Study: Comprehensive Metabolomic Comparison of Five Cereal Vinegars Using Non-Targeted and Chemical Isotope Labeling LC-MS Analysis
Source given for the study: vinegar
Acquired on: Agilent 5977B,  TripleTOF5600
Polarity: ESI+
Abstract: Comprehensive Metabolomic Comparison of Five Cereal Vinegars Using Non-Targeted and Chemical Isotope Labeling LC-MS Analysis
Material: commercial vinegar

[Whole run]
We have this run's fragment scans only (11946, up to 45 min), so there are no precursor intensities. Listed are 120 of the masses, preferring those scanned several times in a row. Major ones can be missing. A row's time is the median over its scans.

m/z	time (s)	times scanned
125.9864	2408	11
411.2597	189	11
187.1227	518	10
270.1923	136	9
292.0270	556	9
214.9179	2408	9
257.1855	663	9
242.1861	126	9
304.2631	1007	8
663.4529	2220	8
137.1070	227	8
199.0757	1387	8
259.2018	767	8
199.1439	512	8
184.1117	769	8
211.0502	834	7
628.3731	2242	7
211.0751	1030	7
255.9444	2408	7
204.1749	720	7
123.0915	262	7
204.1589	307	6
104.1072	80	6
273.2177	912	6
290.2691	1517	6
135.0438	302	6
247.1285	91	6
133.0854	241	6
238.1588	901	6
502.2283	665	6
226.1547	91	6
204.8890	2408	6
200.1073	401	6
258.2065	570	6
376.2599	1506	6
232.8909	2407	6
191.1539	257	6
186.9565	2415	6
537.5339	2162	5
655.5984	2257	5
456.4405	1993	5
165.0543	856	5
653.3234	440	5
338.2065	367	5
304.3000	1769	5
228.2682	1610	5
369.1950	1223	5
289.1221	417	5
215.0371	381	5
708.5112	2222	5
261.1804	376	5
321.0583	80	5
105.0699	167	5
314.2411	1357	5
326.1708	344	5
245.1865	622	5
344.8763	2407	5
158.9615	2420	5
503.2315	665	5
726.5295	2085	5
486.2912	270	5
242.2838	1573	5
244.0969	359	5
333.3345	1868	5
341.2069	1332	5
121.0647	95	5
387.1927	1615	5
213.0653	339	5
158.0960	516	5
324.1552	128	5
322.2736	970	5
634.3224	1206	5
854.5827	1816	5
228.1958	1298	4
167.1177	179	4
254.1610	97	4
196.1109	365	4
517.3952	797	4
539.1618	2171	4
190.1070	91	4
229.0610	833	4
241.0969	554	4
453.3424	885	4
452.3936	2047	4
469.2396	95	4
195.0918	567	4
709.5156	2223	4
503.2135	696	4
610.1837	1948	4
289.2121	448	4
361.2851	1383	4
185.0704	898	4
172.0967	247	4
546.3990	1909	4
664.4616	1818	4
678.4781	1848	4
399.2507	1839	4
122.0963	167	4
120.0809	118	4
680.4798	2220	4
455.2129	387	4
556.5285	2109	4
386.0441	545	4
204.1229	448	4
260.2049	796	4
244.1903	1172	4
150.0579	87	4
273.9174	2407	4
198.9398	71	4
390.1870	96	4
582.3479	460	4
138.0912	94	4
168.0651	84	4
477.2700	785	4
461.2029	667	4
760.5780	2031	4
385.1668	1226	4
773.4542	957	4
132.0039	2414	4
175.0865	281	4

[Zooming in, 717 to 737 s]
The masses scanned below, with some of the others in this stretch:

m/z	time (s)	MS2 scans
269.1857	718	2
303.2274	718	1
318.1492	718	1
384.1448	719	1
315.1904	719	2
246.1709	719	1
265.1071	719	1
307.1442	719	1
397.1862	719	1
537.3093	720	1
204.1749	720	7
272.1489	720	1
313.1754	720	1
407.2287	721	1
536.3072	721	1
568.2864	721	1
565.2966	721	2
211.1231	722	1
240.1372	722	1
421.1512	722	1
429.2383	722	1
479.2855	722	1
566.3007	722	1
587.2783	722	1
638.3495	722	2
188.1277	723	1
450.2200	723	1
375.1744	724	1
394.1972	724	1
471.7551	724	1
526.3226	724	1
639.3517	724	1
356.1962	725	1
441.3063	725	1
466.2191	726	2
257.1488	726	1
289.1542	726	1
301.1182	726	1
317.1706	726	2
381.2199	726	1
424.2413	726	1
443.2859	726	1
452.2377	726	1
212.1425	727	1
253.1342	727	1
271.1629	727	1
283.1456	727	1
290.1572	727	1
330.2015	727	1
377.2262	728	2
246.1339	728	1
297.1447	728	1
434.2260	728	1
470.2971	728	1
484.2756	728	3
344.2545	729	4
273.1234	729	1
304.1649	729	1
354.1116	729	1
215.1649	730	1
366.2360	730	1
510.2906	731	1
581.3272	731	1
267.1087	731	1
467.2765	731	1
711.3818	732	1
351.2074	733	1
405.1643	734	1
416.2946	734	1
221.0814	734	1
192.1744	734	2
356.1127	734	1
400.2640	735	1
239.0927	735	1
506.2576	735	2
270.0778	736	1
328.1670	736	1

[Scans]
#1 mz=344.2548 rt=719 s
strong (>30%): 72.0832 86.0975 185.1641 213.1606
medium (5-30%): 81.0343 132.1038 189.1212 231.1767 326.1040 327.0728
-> By mass alone: 86.0975 C5H12N+, 81.0343 C5H5O+.

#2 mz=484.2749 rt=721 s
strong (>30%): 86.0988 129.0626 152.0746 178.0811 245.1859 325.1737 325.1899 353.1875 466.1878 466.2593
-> Tentative composition C22H38N5O7+. This scan alone may not settle the call.
Peak assignments:
  353.1875 = C21H25N2O3+
  325.1737 = C11H25N4O7+ (loss of C11H13N)
  245.1859 = C12H25N2O3+

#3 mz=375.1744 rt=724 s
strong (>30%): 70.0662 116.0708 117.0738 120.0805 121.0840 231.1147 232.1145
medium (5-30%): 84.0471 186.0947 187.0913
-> By mass alone: 120.0805 C8H10N+, 116.0708 C5H10NO2+, 70.0662 C4H8N+.

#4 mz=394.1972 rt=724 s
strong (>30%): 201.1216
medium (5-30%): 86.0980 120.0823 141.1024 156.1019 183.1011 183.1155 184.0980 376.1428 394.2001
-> Tentative composition C19H28N3O6+. The call may need more than this one scan.

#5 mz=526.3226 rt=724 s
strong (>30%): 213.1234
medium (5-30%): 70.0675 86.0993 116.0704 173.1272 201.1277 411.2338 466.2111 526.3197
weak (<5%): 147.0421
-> Likely formula C25H43N5O7 ([M+H]+, ion C25H44N5O7+). Likely class: Polypeptides.
Peak assignments:
  526.3197 = C25H44N5O7+ precursor
  213.1234 = C10H17N2O3+
  201.1277 = C14H17O+
  116.0704 = C5H10NO2+
Chance of each structure for C25H43N5O7 [M+H]+:
  CCC(C)C(NC(=O)C(CO)NC(=O)C(N)CC(C)C)C(=O)N1CCCC1C(=O)N1CCCC1C(=O)O, p=0.09
  CC(C)CC(NC(=O)C(NC(=O)C(N)C(C)C)C(C)O)C(=O)N1CCCC1C(=O)N1CCCC1C(=O)O (in silico), p=0.08
  none of these, p=0.83

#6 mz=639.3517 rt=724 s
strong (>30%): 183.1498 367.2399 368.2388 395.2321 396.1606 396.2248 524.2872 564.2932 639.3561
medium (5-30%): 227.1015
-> Likely formula C29H47N7O9 ([M+H]+, ion C29H48N7O9+). What was isolated is the M+1 isotope of that ion.

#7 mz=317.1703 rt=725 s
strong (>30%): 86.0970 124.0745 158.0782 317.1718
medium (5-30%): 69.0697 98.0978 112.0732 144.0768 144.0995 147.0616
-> By mass alone: 98.0978 C6H12N+, 86.0970 C5H12N+, 69.0697 C5H9+.

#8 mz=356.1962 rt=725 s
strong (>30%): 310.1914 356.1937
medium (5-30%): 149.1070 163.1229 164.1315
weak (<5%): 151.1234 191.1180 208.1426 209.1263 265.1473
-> Neutral losses: CH2O2 to 310.1914. By mass alone: 163.1229 C10H15N2+, 151.1234 C9H15N2+.

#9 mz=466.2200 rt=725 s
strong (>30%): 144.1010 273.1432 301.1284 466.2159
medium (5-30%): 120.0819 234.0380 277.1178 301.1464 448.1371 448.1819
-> By mass alone: 120.0819 C8H10N+.

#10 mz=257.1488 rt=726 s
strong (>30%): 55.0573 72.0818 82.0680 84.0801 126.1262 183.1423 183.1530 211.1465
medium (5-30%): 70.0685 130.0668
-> By mass alone: 84.0801 C5H10N+, 72.0818 C4H10N+.

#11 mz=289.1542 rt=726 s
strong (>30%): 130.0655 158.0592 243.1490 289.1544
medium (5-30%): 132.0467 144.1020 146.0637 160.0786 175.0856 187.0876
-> Likely formula C16H20N2O3 ([M+H]+, ion C16H21N2O3+). Likely class: Carboxylic acids and derivatives.
Peak assignments:
  289.1544 = C16H21N2O3+ precursor
  243.1490 = C15H19N2O+ (loss of CH2O2)
  187.0876 = C11H11N2O+ (loss of C5H10O2)
  144.1020 = C7H14NO2+ (loss of C9H7NO)
  130.0655 = C9H8N+ (loss of C7H13NO3)

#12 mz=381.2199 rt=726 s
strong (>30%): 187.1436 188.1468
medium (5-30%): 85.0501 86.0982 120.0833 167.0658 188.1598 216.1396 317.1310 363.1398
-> Tentative composition C20H33N2O3S+.
Peak assignments:
  216.1396 = C14H18NO+ (loss of C6H15NO2S)
  188.1468 = C10H22NS+ (loss of C10H11NO3)
  187.1436 = C9H19N2O2+ (loss of C11H14OS)
  120.0833 = C5H14NS+

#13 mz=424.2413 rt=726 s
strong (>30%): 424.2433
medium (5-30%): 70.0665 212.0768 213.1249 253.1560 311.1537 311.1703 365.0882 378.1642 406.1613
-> The ion is C19H35N3NaO6+. Another ion of the same compound would help confirm this.

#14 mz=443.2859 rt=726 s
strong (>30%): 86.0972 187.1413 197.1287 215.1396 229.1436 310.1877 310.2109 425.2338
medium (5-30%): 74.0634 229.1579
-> Tentative composition C21H39N4O6+.
Peak assignments:
  310.1877 = C16H26N2O4+•
  229.1436 = C12H21O4+
  215.1396 = C10H19N2O3+
  197.1287 = C10H17N2O2+
  86.0972 = C5H12N+

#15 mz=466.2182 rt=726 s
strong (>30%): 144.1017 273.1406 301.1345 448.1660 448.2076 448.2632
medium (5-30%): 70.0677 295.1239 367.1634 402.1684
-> Neutral losses: H2O to 448.2076.

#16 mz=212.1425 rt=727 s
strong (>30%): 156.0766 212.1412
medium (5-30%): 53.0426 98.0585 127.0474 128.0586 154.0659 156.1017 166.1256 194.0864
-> No confident match or formula.

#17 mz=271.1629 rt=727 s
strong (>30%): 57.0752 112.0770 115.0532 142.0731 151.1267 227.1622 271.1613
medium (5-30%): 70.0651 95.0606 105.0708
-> By mass alone: 70.0651 C4H8N+.

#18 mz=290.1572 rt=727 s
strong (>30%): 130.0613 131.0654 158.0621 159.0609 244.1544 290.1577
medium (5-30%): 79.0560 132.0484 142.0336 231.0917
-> The ion is C16H21N2O3+. What was isolated is the M+1 isotope of that ion.

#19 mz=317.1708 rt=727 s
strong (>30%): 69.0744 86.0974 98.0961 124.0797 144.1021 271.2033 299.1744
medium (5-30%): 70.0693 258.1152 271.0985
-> By mass alone: 98.0961 C6H12N+, 86.0974 C5H12N+.

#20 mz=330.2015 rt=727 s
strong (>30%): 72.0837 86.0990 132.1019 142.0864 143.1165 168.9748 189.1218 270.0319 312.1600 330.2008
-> Tentative composition C15H28N3O5+.

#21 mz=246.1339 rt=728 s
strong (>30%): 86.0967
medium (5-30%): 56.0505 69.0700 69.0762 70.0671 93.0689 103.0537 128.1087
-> Tentative composition C11H20NO5+.
Peak assignments:
  103.0537 = C8H7+
  86.0967 = C5H12N+ (loss of C6H8O5)
  69.0700 = C5H9+ (loss of C6H11NO5)
  56.0505 = C3H6N+ (loss of C8H14O5)

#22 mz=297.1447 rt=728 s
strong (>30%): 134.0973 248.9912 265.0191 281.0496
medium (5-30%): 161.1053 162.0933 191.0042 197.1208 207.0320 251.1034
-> Neutral losses: C2H6O to 251.1034. By mass alone: 134.0973 C9H12N+.

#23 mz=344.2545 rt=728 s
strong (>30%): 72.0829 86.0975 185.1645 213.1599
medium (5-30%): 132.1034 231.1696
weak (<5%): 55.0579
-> Likely formula C17H33N3O4 ([M+H]+, ion C17H34N3O4+). Likely class: Polypeptides.
Peak assignments:
  231.1696 = C11H23N2O3+ (loss of C6H11NO)
  213.1599 = C11H21N2O2+ (loss of C6H13NO2)
  185.1645 = C10H21N2O+ (loss of C7H13NO3)
  132.1034 = C6H14NO2+
  86.0975 = C5H12N+
Chance of each structure for C17H33N3O4 [M+H]+:
  Val-Ile-Ile, CCC(C)C(NC(=O)C(NC(=O)C(N)C(C)C)C(C)CC)C(=O)O, p=0.06
  Val-Ile-Leu, CCC(C)C(NC(=O)C(N)C(C)C)C(=O)NC(CC(C)C)C(=O)O, p=0.04
  Val-Leu-Ile, CCC(C)C(NC(=O)C(CC(C)C)NC(=O)C(N)C(C)C)C(=O)O, p=0.03
  none of these, p=0.87

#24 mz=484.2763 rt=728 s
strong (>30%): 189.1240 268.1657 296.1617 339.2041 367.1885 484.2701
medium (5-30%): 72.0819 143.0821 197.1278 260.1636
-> Tentative composition C22H38N5O7+.
Peak assignments:
  367.1885 = C18H27N2O6+ (loss of C4H11N3O)
  339.2041 = C16H27N4O4+ (loss of C6H11NO3)
  296.1617 = C14H22N3O4+ (loss of C8H16N2O3)
  268.1657 = C13H22N3O3+
  189.1240 = C8H17N2O3+
  143.0821 = C6H11N2O2+
  72.0819 = C4H10N+
Chance of each structure for C22H37N5O7 [M+H]+:
  CC(C)CC(NC(=O)CNC(=O)C(C)NC(=O)C(CC(C)C)NC(=O)C1CCC(=O)N1)C(=O)O (in silico), p=0.11
  none of these, p=0.89

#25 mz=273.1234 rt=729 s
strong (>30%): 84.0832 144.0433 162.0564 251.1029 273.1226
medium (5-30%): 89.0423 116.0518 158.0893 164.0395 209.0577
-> Likely formula C15H16N2O3 ([M+H]+, ion C15H17N2O3+).

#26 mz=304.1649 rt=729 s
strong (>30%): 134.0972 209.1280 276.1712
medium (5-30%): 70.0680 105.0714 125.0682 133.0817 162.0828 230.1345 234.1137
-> Ranked ion formulas (unconfirmed): C16H22N3O3+ 0.19. Neutral losses: CO to 276.1712. By mass alone: 134.0972 C9H12N+.

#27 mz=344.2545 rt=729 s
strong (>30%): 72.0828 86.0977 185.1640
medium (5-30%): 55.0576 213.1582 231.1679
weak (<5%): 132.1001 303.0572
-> Tentative composition C17H34N3O4+. The call may need more than this one scan.
Peak assignments:
  185.1640 = C10H21N2O+ (loss of C7H13NO3)
  86.0977 = C5H12N+

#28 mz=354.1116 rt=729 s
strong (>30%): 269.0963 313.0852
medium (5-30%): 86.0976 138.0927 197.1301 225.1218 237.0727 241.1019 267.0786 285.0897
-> Ranked ion formulas (unconfirmed): C15H20N3O5S+ 0.41. By mass alone: 138.0927 C8H12NO+, 86.0976 C5H12N+.

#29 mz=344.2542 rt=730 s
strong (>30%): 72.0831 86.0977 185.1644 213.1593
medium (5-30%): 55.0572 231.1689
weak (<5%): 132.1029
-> Likely formula C17H33N3O4 ([M+H]+, ion C17H34N3O4+). Likely class: Polypeptides.
Peak assignments:
  213.1593 = C11H21N2O2+ (loss of C6H13NO2)
  185.1644 = C10H21N2O+ (loss of C7H13NO3)
  132.1029 = C6H14NO2+
  86.0977 = C5H12N+
Chance of each structure for C17H33N3O4 [M+H]+:
  Val-Ile-Ile, CCC(C)C(NC(=O)C(NC(=O)C(N)C(C)C)C(C)CC)C(=O)O, p=0.06
  Val-Ile-Leu, CCC(C)C(NC(=O)C(N)C(C)C)C(=O)NC(CC(C)C)C(=O)O, p=0.04
  Val-Leu-Ile, CCC(C)C(NC(=O)C(CC(C)C)NC(=O)C(N)C(C)C)C(=O)O, p=0.03
  none of these, p=0.87

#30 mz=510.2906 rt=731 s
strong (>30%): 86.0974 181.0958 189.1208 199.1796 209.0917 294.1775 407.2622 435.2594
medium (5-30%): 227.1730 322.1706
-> Likely formula C24H39N5O7 ([M+H]+, ion C24H40N5O7+).
Peak assignments:
  435.2594 = C22H35N4O5+ (loss of C2H5NO2)
  322.1706 = C11H24N5O6+ (loss of C13H16O)
  294.1775 = C10H24N5O5+
  209.0917 = C10H13N2O3+
  86.0974 = C5H12N+

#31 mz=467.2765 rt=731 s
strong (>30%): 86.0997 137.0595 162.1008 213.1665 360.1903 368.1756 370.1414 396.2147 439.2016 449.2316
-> Not annotated.

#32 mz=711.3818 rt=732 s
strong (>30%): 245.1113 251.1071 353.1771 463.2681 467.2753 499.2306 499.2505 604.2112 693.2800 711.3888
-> No annotation.

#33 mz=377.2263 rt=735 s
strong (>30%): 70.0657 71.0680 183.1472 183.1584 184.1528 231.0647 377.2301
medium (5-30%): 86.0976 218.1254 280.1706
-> By mass alone: 86.0976 C5H12N+, 70.0657 C4H8N+.

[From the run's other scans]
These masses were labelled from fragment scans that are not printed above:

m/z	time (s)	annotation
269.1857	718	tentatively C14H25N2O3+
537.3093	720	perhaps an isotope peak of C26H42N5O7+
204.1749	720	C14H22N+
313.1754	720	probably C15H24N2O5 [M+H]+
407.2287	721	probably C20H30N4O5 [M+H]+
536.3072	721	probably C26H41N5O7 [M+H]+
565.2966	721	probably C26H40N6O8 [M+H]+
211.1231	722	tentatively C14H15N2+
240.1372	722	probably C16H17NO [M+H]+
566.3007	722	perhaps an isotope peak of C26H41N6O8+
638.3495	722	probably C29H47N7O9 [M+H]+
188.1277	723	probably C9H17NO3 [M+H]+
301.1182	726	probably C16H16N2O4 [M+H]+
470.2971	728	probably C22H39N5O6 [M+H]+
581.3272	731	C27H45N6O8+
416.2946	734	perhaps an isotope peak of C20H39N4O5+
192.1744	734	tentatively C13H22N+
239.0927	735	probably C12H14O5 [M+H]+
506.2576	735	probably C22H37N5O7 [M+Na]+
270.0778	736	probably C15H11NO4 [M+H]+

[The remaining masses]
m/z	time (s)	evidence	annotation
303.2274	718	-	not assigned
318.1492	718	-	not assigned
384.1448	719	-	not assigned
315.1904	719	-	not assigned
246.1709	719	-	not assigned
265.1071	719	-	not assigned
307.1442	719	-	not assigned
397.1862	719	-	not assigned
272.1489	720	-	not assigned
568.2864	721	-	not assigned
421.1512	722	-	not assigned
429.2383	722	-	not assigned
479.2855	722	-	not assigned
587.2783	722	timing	probably [M+Na]+ of the molecule that gives 565.2966 (C26H40N6O8)
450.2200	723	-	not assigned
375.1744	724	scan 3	not assigned
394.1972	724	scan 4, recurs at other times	tentatively C19H28N3O6+ (perhaps background, or a peak's tail)
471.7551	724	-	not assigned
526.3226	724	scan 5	probably C25H43N5O7 [M+H]+
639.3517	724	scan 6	perhaps an isotope peak of C29H48N7O9+
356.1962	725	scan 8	not assigned
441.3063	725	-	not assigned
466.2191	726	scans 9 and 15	not assigned
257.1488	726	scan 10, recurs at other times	not assigned (perhaps background, or a peak's tail)
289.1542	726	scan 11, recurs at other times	probably C16H20N2O3 [M+H]+ (perhaps background, or a peak's tail)
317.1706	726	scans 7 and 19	not assigned
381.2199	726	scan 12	tentatively C20H33N2O3S+
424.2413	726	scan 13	probably C19H35N3NaO6+
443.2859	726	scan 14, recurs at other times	tentatively C21H39N4O6+ (perhaps background, or a peak's tail)
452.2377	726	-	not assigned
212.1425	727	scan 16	not assigned
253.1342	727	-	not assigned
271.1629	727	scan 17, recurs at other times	not assigned (perhaps background, or a peak's tail)
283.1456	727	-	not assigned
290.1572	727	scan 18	perhaps an isotope peak of C16H21N2O3+
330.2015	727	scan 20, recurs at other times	tentatively C15H28N3O5+ (perhaps background, or a peak's tail)
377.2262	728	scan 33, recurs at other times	not assigned (perhaps background, or a peak's tail)
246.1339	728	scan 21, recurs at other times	tentatively C11H20NO5+ (perhaps background, or a peak's tail)
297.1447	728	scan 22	not assigned
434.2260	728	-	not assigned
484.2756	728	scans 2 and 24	tentatively C22H38N5O7+
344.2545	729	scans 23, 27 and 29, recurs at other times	probably C17H33N3O4 [M+H]+ (perhaps background, or a peak's tail)
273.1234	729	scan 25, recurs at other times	probably C15H16N2O3 [M+H]+ (perhaps background, or a peak's tail)
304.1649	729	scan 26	not assigned
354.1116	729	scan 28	not assigned
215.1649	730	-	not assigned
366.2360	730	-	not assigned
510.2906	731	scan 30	probably C24H39N5O7 [M+H]+
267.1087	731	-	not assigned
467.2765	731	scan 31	not assigned
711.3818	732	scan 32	not assigned
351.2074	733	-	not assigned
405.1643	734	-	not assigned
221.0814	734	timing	probably [M+H-H2O]+ of the molecule that gives 239.0927 (C12H14O5)
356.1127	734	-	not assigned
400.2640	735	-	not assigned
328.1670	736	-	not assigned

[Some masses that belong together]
- At 721 s, 2 masses probably come from one molecule, C26H40N6O8: 565.2966 [M+H]+ and 587.2783 [M+Na]+.
- At 735 s, 2 masses probably come from one molecule, C12H14O5: 239.0927 [M+H]+ and 221.0814 [M+H-H2O]+.